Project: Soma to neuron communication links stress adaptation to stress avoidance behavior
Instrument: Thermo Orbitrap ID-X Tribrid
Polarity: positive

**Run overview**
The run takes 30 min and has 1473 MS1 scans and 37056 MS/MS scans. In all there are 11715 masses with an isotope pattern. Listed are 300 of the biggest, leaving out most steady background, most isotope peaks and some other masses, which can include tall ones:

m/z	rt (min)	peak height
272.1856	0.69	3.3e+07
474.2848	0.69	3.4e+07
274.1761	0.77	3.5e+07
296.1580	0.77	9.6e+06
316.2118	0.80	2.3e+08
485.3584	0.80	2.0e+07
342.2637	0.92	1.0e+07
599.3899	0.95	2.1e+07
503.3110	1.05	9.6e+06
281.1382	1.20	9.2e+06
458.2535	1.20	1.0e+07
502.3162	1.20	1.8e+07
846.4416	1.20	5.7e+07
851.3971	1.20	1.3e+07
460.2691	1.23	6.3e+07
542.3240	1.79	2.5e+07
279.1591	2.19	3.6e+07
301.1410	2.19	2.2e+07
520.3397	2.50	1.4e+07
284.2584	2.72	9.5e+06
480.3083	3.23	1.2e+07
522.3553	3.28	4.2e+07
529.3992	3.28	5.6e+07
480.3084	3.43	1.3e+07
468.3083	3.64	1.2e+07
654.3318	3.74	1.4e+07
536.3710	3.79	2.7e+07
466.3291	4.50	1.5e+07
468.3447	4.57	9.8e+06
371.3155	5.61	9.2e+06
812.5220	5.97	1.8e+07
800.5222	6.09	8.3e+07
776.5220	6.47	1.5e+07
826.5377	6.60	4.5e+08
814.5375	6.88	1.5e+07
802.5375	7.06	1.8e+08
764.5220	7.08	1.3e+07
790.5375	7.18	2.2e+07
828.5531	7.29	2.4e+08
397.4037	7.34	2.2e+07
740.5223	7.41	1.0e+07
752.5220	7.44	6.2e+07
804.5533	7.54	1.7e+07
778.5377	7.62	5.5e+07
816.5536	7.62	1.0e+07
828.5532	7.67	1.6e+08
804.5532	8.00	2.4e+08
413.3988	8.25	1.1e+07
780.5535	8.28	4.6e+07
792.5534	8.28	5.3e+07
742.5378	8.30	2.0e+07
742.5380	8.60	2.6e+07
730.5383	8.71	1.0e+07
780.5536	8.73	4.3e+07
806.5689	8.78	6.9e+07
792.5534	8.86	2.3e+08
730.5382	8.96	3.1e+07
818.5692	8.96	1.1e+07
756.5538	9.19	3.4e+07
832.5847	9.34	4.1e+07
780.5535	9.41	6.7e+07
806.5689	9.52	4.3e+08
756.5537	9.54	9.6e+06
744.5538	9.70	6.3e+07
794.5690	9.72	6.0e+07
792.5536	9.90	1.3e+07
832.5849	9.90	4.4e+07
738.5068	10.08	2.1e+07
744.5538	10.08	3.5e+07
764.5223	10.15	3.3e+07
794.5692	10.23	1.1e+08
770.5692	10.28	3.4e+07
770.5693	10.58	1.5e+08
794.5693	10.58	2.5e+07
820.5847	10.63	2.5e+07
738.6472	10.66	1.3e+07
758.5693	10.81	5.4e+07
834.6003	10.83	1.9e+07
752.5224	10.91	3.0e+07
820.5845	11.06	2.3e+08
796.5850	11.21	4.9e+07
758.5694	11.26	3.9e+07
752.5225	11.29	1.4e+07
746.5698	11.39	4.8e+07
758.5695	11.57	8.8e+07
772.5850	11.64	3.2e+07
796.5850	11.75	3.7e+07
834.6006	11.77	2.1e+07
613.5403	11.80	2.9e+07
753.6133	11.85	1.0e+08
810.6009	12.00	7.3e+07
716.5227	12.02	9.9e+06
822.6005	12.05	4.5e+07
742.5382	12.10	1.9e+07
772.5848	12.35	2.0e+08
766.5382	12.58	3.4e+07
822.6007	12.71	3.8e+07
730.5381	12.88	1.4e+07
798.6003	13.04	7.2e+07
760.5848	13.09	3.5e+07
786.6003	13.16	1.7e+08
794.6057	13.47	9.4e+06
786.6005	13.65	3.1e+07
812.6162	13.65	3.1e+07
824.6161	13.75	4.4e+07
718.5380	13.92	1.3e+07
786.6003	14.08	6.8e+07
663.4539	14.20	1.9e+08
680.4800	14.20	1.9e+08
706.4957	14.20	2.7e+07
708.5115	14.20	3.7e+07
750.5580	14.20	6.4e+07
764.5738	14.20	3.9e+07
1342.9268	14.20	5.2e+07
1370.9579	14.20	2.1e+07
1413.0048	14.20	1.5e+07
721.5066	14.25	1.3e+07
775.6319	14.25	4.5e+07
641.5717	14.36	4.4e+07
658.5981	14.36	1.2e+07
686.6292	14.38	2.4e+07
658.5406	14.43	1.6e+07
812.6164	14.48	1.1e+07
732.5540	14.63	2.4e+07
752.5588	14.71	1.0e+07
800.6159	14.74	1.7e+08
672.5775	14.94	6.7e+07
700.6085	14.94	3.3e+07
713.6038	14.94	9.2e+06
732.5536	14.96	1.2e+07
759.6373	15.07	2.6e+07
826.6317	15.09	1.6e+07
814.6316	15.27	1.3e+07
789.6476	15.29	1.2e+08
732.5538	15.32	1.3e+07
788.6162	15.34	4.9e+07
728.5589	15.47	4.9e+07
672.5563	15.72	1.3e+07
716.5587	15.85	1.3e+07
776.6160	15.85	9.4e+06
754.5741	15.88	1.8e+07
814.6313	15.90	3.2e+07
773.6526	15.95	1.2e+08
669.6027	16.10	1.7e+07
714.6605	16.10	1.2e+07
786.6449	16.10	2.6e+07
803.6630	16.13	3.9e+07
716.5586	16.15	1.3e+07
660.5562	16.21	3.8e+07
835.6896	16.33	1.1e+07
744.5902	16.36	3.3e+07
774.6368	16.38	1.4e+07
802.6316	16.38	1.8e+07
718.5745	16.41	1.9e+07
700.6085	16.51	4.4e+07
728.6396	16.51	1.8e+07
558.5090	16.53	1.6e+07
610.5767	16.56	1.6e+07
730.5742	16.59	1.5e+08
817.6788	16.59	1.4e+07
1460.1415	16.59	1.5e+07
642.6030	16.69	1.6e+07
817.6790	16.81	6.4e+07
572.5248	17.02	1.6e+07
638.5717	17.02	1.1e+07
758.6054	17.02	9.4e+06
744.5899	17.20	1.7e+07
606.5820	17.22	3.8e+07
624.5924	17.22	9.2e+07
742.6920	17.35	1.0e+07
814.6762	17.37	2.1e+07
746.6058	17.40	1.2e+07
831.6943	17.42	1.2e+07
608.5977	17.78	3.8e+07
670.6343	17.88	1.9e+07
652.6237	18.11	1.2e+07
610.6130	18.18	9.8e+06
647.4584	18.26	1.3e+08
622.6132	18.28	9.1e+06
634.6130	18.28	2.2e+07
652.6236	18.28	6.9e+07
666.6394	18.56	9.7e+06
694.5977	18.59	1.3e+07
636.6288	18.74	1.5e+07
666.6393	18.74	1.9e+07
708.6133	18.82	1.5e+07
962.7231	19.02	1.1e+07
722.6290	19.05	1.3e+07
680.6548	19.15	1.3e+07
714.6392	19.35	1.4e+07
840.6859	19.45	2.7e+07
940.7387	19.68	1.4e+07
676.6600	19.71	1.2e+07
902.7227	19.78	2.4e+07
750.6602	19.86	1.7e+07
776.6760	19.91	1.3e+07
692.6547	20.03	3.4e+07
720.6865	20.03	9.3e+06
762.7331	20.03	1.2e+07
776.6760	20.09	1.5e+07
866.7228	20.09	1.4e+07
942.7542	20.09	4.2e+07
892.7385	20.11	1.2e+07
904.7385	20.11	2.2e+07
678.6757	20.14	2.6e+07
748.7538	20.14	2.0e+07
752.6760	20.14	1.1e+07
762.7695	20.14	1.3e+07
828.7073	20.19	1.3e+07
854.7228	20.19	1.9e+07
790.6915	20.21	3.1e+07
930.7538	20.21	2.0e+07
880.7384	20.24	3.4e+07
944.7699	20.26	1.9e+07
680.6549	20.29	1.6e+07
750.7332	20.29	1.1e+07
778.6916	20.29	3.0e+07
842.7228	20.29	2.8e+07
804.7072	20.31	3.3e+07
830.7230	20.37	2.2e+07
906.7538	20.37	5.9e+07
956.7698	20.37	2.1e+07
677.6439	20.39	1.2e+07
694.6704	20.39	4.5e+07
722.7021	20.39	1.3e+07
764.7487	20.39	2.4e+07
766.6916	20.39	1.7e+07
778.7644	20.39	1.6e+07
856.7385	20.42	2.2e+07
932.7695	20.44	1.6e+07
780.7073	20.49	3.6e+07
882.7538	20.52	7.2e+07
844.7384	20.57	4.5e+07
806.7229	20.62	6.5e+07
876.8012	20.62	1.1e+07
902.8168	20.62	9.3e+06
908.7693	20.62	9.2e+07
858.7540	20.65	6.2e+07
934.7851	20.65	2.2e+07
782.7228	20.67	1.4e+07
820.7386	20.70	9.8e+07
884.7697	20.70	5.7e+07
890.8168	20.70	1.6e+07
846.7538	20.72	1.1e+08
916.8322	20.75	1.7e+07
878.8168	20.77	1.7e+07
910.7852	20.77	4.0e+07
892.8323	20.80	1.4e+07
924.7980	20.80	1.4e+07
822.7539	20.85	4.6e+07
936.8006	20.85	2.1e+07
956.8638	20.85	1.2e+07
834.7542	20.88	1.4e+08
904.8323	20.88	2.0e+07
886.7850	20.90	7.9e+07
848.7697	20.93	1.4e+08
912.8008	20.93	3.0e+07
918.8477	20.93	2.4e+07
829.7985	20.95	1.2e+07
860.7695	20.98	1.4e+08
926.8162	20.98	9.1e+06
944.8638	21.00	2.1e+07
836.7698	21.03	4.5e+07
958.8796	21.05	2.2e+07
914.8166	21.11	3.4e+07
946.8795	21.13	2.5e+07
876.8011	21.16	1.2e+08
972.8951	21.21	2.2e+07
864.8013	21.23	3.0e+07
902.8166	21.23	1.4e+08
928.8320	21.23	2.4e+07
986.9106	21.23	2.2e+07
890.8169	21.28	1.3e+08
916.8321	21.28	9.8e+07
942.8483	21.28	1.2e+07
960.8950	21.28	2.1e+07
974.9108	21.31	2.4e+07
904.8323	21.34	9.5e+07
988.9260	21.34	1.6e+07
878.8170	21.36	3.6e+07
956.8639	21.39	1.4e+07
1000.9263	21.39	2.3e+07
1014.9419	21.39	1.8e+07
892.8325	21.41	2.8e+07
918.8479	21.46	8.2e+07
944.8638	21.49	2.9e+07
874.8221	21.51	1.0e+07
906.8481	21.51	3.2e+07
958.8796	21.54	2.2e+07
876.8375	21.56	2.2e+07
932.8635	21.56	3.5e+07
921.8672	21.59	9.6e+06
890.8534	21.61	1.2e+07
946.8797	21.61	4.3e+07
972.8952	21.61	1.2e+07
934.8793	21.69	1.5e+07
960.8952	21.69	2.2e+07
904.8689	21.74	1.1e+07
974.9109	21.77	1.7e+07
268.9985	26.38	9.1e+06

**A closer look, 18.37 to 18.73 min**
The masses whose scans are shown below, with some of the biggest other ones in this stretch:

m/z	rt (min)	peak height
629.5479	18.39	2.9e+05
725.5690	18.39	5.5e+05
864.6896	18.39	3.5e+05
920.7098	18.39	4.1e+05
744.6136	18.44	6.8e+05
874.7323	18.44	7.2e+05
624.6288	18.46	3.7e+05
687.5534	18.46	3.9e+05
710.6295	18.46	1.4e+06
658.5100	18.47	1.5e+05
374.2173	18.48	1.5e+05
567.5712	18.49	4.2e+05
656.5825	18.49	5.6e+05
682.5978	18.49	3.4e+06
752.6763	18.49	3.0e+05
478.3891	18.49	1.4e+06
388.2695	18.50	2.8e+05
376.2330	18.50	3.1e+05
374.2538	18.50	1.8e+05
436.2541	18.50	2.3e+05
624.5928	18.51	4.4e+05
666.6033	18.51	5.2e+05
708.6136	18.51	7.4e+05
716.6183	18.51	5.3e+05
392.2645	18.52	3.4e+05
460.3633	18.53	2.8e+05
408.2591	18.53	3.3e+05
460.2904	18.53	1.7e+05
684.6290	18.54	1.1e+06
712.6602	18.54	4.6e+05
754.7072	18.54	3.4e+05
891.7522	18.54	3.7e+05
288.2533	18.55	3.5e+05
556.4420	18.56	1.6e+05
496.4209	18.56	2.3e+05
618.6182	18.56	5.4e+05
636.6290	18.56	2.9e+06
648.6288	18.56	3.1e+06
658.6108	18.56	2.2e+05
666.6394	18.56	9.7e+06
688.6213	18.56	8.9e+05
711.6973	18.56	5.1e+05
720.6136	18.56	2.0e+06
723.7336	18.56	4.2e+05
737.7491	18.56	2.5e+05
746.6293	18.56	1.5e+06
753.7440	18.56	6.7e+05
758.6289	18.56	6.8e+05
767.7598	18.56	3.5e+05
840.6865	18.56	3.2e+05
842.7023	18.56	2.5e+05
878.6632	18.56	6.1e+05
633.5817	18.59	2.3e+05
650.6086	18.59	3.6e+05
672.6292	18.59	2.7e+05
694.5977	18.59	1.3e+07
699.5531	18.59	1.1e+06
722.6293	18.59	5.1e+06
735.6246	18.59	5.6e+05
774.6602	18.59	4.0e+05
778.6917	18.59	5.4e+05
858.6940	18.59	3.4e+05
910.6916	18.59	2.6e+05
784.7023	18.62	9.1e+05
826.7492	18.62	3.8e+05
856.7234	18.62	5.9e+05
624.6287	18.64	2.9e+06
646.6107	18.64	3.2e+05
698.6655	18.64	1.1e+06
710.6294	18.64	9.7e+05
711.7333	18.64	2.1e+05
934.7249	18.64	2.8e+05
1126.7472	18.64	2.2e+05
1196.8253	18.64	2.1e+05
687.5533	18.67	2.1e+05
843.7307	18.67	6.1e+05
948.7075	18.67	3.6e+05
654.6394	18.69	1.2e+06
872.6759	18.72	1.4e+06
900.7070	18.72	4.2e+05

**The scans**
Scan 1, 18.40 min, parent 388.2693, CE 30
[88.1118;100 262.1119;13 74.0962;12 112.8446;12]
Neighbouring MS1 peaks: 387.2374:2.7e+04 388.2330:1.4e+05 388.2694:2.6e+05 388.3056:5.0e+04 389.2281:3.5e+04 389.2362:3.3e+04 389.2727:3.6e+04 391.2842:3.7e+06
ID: Ion formula probably C20H38NO6+. A better scan would help confirm this.
Peak assignments:
- 88.1118: C5H14N+
- 74.0962: C4H12N+

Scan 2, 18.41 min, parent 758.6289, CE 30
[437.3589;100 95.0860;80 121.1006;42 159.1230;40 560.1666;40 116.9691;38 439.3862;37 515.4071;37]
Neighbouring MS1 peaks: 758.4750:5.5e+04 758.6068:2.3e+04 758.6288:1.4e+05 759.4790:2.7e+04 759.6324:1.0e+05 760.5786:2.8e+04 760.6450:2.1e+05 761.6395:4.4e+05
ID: Ion formula probably C47H84NO6+.

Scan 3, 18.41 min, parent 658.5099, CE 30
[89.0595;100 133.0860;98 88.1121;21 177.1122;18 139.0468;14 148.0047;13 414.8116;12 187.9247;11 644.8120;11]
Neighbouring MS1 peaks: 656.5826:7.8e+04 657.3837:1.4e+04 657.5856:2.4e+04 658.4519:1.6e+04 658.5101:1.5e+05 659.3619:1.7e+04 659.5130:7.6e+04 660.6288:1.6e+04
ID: Ion formula probably C33H72NO11+. Likely class: Organooxygen compounds.
Peak assignments:
- 177.1122: C8H17O4+
- 133.0860: C6H13O3+
- 89.0595: C4H9O2+

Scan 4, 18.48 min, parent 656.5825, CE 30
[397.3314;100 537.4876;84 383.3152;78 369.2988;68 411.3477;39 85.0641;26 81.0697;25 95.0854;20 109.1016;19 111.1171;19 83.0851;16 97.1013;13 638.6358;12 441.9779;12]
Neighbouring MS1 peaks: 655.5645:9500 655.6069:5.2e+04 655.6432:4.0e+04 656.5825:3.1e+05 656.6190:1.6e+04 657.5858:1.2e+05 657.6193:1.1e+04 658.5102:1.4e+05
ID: Ion formula probably C39H78NO6+.
Peak assignments:
- 537.4876: C34H65O4+
- 397.3314: C24H45O4+
- 383.3152: C23H43O4+
- 369.2988: C22H41O4+
- 111.1171: C8H15+
- 109.1016: C8H13+
- 97.1013: C7H13+
- 95.0854: C7H11+
- 85.0641: C5H9O+
- 83.0851: C6H11+
- 81.0697: C6H9+

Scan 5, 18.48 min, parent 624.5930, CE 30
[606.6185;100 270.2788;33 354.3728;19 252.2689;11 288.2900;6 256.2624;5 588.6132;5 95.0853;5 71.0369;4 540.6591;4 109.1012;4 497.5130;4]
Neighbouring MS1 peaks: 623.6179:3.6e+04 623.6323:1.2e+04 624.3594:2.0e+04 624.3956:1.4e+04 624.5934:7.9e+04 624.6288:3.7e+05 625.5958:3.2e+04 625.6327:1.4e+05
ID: Ion formula probably C39H78NO4+. Much of the strong signal is not assigned to this ion. The spectrum may be mixed.

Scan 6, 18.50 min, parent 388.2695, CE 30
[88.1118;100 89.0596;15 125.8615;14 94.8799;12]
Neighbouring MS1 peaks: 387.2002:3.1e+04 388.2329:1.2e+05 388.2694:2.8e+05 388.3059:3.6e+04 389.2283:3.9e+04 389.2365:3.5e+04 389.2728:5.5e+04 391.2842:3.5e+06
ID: Ion formula probably C20H38NO6+. A better scan would help confirm this.
Peak assignments:
- 89.0596: C4H9O2+
- 88.1118: C5H14N+

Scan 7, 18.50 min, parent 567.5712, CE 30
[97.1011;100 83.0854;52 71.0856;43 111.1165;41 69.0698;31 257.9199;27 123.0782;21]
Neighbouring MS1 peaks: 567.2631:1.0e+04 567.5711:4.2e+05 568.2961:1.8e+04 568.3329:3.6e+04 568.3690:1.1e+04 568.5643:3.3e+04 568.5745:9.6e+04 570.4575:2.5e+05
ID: C37H75O3+ fits the precursor's mass; [M+H]+ of C37H74O3. Structure not assigned.
Peak assignments:
- 111.1165: C8H15+
- 97.1011: C7H13+
- 83.0854: C6H11+
- 71.0856: C5H11+
- 69.0698: C5H9+

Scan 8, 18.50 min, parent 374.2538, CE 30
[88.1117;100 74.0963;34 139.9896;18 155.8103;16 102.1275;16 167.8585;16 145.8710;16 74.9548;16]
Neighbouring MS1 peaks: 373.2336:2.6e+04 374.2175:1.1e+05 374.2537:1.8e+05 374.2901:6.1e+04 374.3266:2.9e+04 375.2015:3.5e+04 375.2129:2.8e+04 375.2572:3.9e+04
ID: Ion formula probably C19H36NO6+. A better scan would help confirm this. The spectrum may be mixed.
Peak assignments:
- 102.1275: C6H16N+
- 88.1117: C5H14N+
- 74.0963: C4H12N+

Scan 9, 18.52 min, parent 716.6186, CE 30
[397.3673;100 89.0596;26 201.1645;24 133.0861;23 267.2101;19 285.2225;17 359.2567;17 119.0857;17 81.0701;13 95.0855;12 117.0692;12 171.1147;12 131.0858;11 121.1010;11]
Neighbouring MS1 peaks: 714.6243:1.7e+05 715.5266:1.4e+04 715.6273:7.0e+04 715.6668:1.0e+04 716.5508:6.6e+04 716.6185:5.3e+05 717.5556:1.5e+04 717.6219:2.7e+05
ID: C45H82NO5+; most likely C45H78O5 as [M+NH4]+. No structure assigned. Likely class: Glycerolipids.
Peak assignments:
- 397.3673: C25H49O3+
- 359.2567: C23H35O3+
- 267.2101: C20H27+
- 131.0858: C10H11+
- 121.1010: C9H13+
- 119.0857: C9H11+
- 117.0692: C9H9+
- 95.0855: C7H11+
- 81.0701: C6H9+

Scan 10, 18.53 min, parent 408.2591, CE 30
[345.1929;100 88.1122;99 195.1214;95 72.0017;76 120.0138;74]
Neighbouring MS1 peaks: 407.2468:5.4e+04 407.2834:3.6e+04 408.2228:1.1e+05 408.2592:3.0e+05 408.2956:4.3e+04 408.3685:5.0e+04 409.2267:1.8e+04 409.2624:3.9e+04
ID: Ion formula probably C19H38NO8+. A better scan would help confirm this.

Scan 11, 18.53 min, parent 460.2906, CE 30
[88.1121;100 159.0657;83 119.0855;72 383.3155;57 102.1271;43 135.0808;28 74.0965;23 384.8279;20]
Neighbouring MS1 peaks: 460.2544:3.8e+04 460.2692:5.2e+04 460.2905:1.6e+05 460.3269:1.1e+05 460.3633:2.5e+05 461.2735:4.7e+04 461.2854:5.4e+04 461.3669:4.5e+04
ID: Small ions: 119.0855 C9H11+, 88.1121 C5H14N+, 74.0965 C4H12N+. No formula scored well. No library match. The spectrum may be mixed.

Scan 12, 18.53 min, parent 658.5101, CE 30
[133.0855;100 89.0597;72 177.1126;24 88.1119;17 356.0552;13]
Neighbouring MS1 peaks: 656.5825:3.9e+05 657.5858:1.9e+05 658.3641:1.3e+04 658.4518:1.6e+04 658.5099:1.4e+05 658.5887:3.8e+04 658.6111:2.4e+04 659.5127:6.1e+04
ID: Ion formula probably C33H72NO11+. Likely class: Organooxygen compounds.
Peak assignments:
- 177.1126: C8H17O4+
- 133.0855: C6H13O3+
- 89.0597: C4H9O2+
Chance of each structure for C33H68O11 [M+NH4]+:
- C13-Alcohol-10-ethoxylate, CCCCCCCCCCCCCOCCOCCOCCOCCOCCOCCOCCOCCOCCOCCO, p=16%
- something else, p=84%

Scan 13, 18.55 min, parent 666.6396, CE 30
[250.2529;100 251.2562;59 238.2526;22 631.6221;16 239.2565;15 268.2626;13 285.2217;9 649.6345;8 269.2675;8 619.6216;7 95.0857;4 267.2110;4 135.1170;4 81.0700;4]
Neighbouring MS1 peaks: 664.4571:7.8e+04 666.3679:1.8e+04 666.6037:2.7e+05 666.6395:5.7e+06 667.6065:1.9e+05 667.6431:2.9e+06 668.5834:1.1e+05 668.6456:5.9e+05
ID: C42H84NO4+; most likely C42H83NO4 as [M+H]+. No structure assigned.
Peak assignments:
- 285.2217: C20H29O+
- 268.2626: C17H34NO+
- 267.2110: C20H27+
- 250.2529: C17H32N+
- 238.2526: C16H32N+
- 95.0857: C7H11+

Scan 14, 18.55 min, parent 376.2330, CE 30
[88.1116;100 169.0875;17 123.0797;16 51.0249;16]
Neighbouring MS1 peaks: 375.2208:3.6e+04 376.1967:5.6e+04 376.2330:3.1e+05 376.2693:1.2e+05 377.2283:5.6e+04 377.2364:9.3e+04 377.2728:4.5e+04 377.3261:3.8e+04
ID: Ion formula probably C18H34NO7+. A better scan would help confirm this.
Peak assignments:
- 169.0875: C12H11N+•
- 123.0797: C8H11O+
- 88.1116: C5H14N+

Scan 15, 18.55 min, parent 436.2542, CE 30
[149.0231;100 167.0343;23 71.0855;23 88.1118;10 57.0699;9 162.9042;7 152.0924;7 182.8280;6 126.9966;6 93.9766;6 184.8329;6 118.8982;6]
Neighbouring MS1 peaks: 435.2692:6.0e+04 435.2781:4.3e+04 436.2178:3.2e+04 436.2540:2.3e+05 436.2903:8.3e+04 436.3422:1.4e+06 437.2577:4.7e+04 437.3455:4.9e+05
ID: Small ions: 152.0924 C6H10N5+, 88.1118 C5H14N+, 71.0855 C5H11+, 57.0699 C4H9+. No formula scored well. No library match. The spectrum may be mixed.

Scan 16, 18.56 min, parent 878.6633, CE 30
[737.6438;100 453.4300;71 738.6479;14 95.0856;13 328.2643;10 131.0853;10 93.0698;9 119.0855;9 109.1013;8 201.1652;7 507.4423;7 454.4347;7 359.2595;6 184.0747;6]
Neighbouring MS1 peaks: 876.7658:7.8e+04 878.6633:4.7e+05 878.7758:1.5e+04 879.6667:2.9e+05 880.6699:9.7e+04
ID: The ion is C51H93NO8P+. Likely class: Glycerophospholipids.
Peak assignments:
- 737.6438: C49H85O4+
- 453.4300: C29H57O3+
- 184.0747: C12H10NO+
- 131.0853: C10H11+
- 119.0855: C9H11+
- 109.1013: C8H13+
- 95.0856: C7H11+
- 93.0698: C7H9+

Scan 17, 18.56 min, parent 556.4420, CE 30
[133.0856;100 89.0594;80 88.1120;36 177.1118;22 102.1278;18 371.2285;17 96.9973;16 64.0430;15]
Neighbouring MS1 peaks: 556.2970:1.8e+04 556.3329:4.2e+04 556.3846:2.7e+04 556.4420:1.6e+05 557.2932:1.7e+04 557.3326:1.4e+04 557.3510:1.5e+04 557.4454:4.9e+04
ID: The ion is C28H62NO9+. Likely class: Organooxygen compounds.
Peak assignments:
- 177.1118: C8H17O4+
- 133.0856: C6H13O3+
- 89.0594: C4H9O2+

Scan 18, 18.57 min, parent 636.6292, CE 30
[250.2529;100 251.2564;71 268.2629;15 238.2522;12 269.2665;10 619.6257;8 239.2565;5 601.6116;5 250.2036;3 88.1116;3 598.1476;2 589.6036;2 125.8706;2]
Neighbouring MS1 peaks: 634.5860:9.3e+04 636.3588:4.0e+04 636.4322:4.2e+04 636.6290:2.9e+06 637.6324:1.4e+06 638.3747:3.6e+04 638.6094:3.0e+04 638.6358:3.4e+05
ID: A weak lead: Cer 41:1;O2, C41H81NO3, [M+H]+. A better scan would help confirm this.
Peak assignments:
- 268.2629: C17H34NO+
- 250.2529: C17H32N+
- 238.2522: C16H32N+

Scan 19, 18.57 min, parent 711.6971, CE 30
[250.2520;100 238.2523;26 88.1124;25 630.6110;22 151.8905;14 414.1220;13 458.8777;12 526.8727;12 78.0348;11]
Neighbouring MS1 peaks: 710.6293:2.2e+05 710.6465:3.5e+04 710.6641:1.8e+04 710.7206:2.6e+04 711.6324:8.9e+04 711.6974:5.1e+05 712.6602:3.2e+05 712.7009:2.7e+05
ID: C44H91N2O4+; most likely C44H87NO4 as [M+NH4]+. No structure assigned. A better scan would help confirm this.
Peak assignments:
- 250.2520: C17H32N+
- 238.2523: C16H32N+
- 88.1124: C5H14N+

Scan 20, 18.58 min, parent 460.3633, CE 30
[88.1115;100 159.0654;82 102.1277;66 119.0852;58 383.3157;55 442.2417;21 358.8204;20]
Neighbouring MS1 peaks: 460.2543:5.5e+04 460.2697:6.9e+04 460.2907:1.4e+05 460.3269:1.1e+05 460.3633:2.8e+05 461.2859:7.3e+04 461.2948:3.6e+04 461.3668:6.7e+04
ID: The ion is C25H50NO6+.
Peak assignments:
- 383.3157: C23H43O4+
- 159.0654: C7H11O4+
- 119.0852: C9H11+

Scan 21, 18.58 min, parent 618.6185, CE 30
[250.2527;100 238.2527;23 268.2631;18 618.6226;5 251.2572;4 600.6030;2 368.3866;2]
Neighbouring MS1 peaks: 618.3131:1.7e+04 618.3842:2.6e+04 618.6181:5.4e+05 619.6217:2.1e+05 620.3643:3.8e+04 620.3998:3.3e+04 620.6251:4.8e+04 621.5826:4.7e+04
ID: Elutes with scan 18, and the two masses fit one molecule, C41H81NO3, as [M+H]+ there and [M+H-H2O]+ here. The ion is then C41H80NO2+.
Peak assignments:
- 618.6226: C41H80NO2+ (precursor)
- 268.2631: C17H34NO+
- 250.2527: C17H32N+
- 238.2527: C16H32N+

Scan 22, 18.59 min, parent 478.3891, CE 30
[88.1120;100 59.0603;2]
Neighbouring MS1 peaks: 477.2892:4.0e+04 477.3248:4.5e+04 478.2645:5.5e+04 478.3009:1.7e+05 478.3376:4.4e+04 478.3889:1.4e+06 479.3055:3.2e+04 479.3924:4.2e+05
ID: The ion is C29H52NO4+.
Peak assignments:
- 88.1120: C5H14N+

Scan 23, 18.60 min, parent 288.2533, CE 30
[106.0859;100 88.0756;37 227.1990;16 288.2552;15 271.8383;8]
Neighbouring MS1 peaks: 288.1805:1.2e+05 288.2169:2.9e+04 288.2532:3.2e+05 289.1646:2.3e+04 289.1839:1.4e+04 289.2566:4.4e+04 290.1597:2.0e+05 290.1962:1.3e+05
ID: [M+H]+ of C16H33NO3: Lauryl diethanolamide, CCCCCCCCCCCC(=O)N(CCO)CCO, or an isomer much like it. Likely class: Fatty Acyls.
Peak assignments:
- 288.2552: C16H34NO3+ (precursor)
- 106.0859: C4H12NO2+
- 88.0756: C4H10NO+
Chance of each structure for C16H33NO3 [M+H]+:
- Lauryl diethanolamide, CCCCCCCCCCCC(=O)N(CCO)CCO, p=16%
- something else, p=84%

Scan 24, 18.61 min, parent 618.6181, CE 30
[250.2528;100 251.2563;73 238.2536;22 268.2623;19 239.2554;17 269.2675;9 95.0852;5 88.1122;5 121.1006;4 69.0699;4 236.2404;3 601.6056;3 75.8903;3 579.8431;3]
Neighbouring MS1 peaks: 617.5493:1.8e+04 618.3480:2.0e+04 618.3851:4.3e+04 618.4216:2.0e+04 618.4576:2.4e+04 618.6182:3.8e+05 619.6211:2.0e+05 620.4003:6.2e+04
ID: Appears at about the same time as scan 18, and the two masses fit one molecule, C41H81NO3, as [M+H]+ there and [M+H-H2O]+ here. [M+H-H2O]+ of Cer 41:1;O2, C41H81NO3.
Peak assignments:
- 268.2623: C17H34NO+
- 250.2528: C17H32N+
- 95.0852: C7H11+
- 88.1122: C5H14N+

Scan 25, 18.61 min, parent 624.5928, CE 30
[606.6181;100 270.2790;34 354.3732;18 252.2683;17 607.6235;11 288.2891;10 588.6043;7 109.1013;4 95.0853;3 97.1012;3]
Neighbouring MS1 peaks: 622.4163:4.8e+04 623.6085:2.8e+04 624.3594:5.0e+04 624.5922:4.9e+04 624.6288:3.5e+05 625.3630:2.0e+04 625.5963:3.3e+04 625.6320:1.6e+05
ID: Ion formula probably C39H78NO4+. Much of the strong signal is not assigned to this ion. The spectrum may be mixed.

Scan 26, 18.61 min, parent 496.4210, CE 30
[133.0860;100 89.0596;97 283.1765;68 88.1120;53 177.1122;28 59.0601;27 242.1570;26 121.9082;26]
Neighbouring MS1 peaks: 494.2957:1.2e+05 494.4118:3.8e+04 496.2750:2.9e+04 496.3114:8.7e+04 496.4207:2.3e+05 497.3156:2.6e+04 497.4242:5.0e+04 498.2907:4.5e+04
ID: The ion is C26H58NO7+.

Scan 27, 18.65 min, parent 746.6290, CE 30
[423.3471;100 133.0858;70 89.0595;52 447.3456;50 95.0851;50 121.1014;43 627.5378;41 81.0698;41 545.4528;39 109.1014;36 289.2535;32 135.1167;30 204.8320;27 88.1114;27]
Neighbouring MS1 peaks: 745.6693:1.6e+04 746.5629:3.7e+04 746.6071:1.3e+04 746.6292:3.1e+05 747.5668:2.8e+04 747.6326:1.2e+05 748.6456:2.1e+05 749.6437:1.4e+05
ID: Ion formula probably C46H84NO6+.
Peak assignments:
- 627.5378: C44H69NO+•
- 447.3456: C28H47O4+
- 423.3471: C26H47O4+
- 135.1167: C10H15+
- 121.1014: C9H13+
- 109.1014: C8H13+
- 95.0851: C7H11+
- 81.0698: C6H9+

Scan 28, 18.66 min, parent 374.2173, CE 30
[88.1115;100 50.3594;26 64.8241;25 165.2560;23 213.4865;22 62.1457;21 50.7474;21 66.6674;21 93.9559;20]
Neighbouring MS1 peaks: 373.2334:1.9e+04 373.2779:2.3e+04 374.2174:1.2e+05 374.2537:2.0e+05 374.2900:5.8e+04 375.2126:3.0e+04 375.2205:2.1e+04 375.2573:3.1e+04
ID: Ion formula probably C18H32NO7+. A better scan would help confirm this. Much of the strong signal is not assigned to this ion. The spectrum may be mixed.

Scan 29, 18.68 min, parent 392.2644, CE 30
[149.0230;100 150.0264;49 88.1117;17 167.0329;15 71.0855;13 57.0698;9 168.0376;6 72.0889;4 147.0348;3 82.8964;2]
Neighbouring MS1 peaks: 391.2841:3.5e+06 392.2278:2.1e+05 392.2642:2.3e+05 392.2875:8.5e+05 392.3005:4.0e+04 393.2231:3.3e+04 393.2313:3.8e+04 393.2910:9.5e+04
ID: Ion formula probably C19H38NO7+. This ion alone may not settle the call. The spectrum may be mixed.
Peak assignments:
- 167.0329: C8H7O4+
- 149.0230: C8H5O3+
- 88.1117: C5H14N+
- 71.0855: C5H11+
- 57.0698: C4H9+

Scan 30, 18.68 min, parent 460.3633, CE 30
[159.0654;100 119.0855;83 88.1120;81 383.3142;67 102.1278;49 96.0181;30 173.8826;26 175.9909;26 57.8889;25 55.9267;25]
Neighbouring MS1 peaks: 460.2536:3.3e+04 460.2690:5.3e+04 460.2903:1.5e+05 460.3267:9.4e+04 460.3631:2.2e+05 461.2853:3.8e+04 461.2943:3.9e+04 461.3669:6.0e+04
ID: The ion is C25H50NO6+.
Peak assignments:
- 383.3142: C23H43O4+
- 159.0654: C7H11O4+
- 119.0855: C9H11+

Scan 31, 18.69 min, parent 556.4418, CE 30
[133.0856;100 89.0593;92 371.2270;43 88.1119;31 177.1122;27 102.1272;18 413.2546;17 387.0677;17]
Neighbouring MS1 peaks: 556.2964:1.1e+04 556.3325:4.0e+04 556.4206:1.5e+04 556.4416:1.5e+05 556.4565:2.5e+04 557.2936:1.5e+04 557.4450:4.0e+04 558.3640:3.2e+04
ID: The ion is C28H62NO9+. Likely class: Organooxygen compounds.
Peak assignments:
- 371.2270: C16H35O9+
- 177.1122: C8H17O4+
- 133.0856: C6H13O3+
- 89.0593: C4H9O2+

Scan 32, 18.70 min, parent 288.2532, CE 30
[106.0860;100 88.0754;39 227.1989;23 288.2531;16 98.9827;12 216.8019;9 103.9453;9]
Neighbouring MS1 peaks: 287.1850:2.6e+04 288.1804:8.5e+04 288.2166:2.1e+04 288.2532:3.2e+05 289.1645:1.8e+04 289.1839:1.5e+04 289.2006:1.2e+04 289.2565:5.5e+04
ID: [M+H]+ of C16H33NO3: Lauryl diethanolamide, CCCCCCCCCCCC(=O)N(CCO)CCO, or an isomer much like it. Likely class: Fatty Acyls.
Peak assignments:
- 288.2531: C16H34NO3+ (precursor)
- 106.0860: C4H12NO2+
- 88.0754: C4H10NO+
Chance of each structure for C16H33NO3 [M+H]+:
- Lauryl diethanolamide, CCCCCCCCCCCC(=O)N(CCO)CCO, p=16%
- something else, p=84%

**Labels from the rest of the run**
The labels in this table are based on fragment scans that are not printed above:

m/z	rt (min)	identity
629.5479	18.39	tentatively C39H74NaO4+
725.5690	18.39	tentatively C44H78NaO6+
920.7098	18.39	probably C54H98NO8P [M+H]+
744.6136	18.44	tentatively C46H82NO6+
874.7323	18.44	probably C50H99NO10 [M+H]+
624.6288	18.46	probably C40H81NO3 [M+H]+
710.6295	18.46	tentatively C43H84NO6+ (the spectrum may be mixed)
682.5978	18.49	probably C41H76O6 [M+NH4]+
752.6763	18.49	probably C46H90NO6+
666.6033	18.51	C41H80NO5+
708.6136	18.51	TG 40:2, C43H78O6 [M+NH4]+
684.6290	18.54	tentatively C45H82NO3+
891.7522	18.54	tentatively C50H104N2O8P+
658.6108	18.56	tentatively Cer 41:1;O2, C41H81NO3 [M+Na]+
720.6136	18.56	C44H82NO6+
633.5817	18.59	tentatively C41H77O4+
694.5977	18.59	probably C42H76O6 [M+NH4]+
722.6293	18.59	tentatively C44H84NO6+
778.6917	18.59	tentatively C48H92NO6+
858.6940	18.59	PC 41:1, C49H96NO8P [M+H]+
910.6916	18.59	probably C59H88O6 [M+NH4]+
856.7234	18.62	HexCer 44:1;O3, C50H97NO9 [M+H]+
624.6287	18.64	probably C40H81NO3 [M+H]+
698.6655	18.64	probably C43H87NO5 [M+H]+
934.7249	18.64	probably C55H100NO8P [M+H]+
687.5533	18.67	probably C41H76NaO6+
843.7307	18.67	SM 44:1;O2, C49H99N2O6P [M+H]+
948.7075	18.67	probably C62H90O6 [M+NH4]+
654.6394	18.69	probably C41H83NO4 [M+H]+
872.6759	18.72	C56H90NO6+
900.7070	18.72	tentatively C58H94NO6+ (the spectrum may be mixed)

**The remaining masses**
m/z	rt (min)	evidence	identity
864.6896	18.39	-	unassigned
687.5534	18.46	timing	probably [M+Na]+ of the molecule that gives 682.5978 (C41H76O6)
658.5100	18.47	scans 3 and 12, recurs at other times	tentatively C33H72NO11+ (perhaps background, or a peak's tail)
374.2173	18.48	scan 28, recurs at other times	tentatively C18H32NO7+ (the spectrum may be mixed) (perhaps background, or a peak's tail)
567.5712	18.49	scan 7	probably C37H74O3 [M+H]+
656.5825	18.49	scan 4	tentatively C39H78NO6+
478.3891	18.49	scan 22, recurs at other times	C29H52NO4+ (perhaps background, or a peak's tail)
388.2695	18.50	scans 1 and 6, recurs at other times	tentatively C20H38NO6+ (perhaps background, or a peak's tail)
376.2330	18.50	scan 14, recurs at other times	tentatively C18H34NO7+ (perhaps background, or a peak's tail)
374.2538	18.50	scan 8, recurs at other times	tentatively C19H36NO6+ (the spectrum may be mixed) (perhaps background, or a peak's tail)
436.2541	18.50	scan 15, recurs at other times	unassigned (perhaps background, or a peak's tail)
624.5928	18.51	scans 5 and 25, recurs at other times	tentatively C39H78NO4+ (the spectrum may be mixed) (perhaps background, or a peak's tail)
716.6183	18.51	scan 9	probably C45H78O5 [M+NH4]+
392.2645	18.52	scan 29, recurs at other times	tentatively C19H38NO7+ (the spectrum may be mixed) (perhaps background, or a peak's tail)
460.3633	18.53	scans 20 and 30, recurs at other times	C25H50NO6+ (perhaps background, or a peak's tail)
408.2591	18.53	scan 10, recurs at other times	tentatively C19H38NO8+ (perhaps background, or a peak's tail)
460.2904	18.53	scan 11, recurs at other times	unassigned (perhaps background, or a peak's tail)
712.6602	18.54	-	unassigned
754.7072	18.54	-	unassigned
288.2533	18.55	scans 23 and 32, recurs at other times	Lauryl diethanolamide or an isomer, C16H33NO3 [M+H]+, usually a lab contaminant (perhaps background, or a peak's tail)
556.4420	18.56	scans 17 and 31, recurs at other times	C28H62NO9+ (perhaps background, or a peak's tail)
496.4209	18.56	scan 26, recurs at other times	C26H58NO7+ (perhaps background, or a peak's tail)
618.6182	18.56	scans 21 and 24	Cer 41:1;O2, C41H81NO3 [M+H-H2O]+
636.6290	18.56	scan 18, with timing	probably [M+H]+ of the molecule that gives 618.6182 (Cer 41:1;O2)
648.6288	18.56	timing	probably [M+H-H2O]+ of the molecule that gives 666.6394 (C42H83NO4)
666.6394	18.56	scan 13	probably C42H83NO4 [M+H]+
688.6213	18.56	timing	probably [M+Na]+ of the molecule that gives 666.6394 (C42H83NO4)
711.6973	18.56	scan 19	probably C44H87NO4 [M+NH4]+
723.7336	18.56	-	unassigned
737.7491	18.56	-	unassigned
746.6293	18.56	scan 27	tentatively C46H84NO6+
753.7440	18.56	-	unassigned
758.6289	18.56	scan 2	tentatively C47H84NO6+
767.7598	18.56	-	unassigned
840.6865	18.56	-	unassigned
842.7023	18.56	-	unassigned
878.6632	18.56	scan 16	C51H93NO8P+
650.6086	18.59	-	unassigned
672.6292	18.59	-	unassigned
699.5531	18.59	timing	probably [M+Na]+ of the molecule that gives 694.5977 (C42H76O6)
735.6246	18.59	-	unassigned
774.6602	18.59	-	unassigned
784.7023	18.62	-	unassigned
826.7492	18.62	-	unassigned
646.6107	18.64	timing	probably [M+Na]+ of the molecule that gives 624.6287 (C40H81NO3)
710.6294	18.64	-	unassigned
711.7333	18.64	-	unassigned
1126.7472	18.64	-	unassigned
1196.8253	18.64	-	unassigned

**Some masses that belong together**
- At 18.49 min, 2 masses probably come from one molecule, C41H76O6: 682.5978 [M+NH4]+ and 687.5534 [M+Na]+.
- At 18.56 min, 2 masses probably come from one molecule, Cer 41:1;O2 (C41H81NO3): 618.6182 [M+H-H2O]+ and 636.6290 [M+H]+.
- At 18.56 min, 3 masses probably come from one molecule, C42H83NO4: 666.6394 [M+H]+, 688.6213 [M+Na]+ and 648.6288 [M+H-H2O]+.
- At 18.59 min, 2 masses probably come from one molecule, C42H76O6: 694.5977 [M+NH4]+ and 699.5531 [M+Na]+.
- At 18.64 min, 2 masses probably come from one molecule, C40H81NO3: 624.6287 [M+H]+ and 646.6107 [M+Na]+.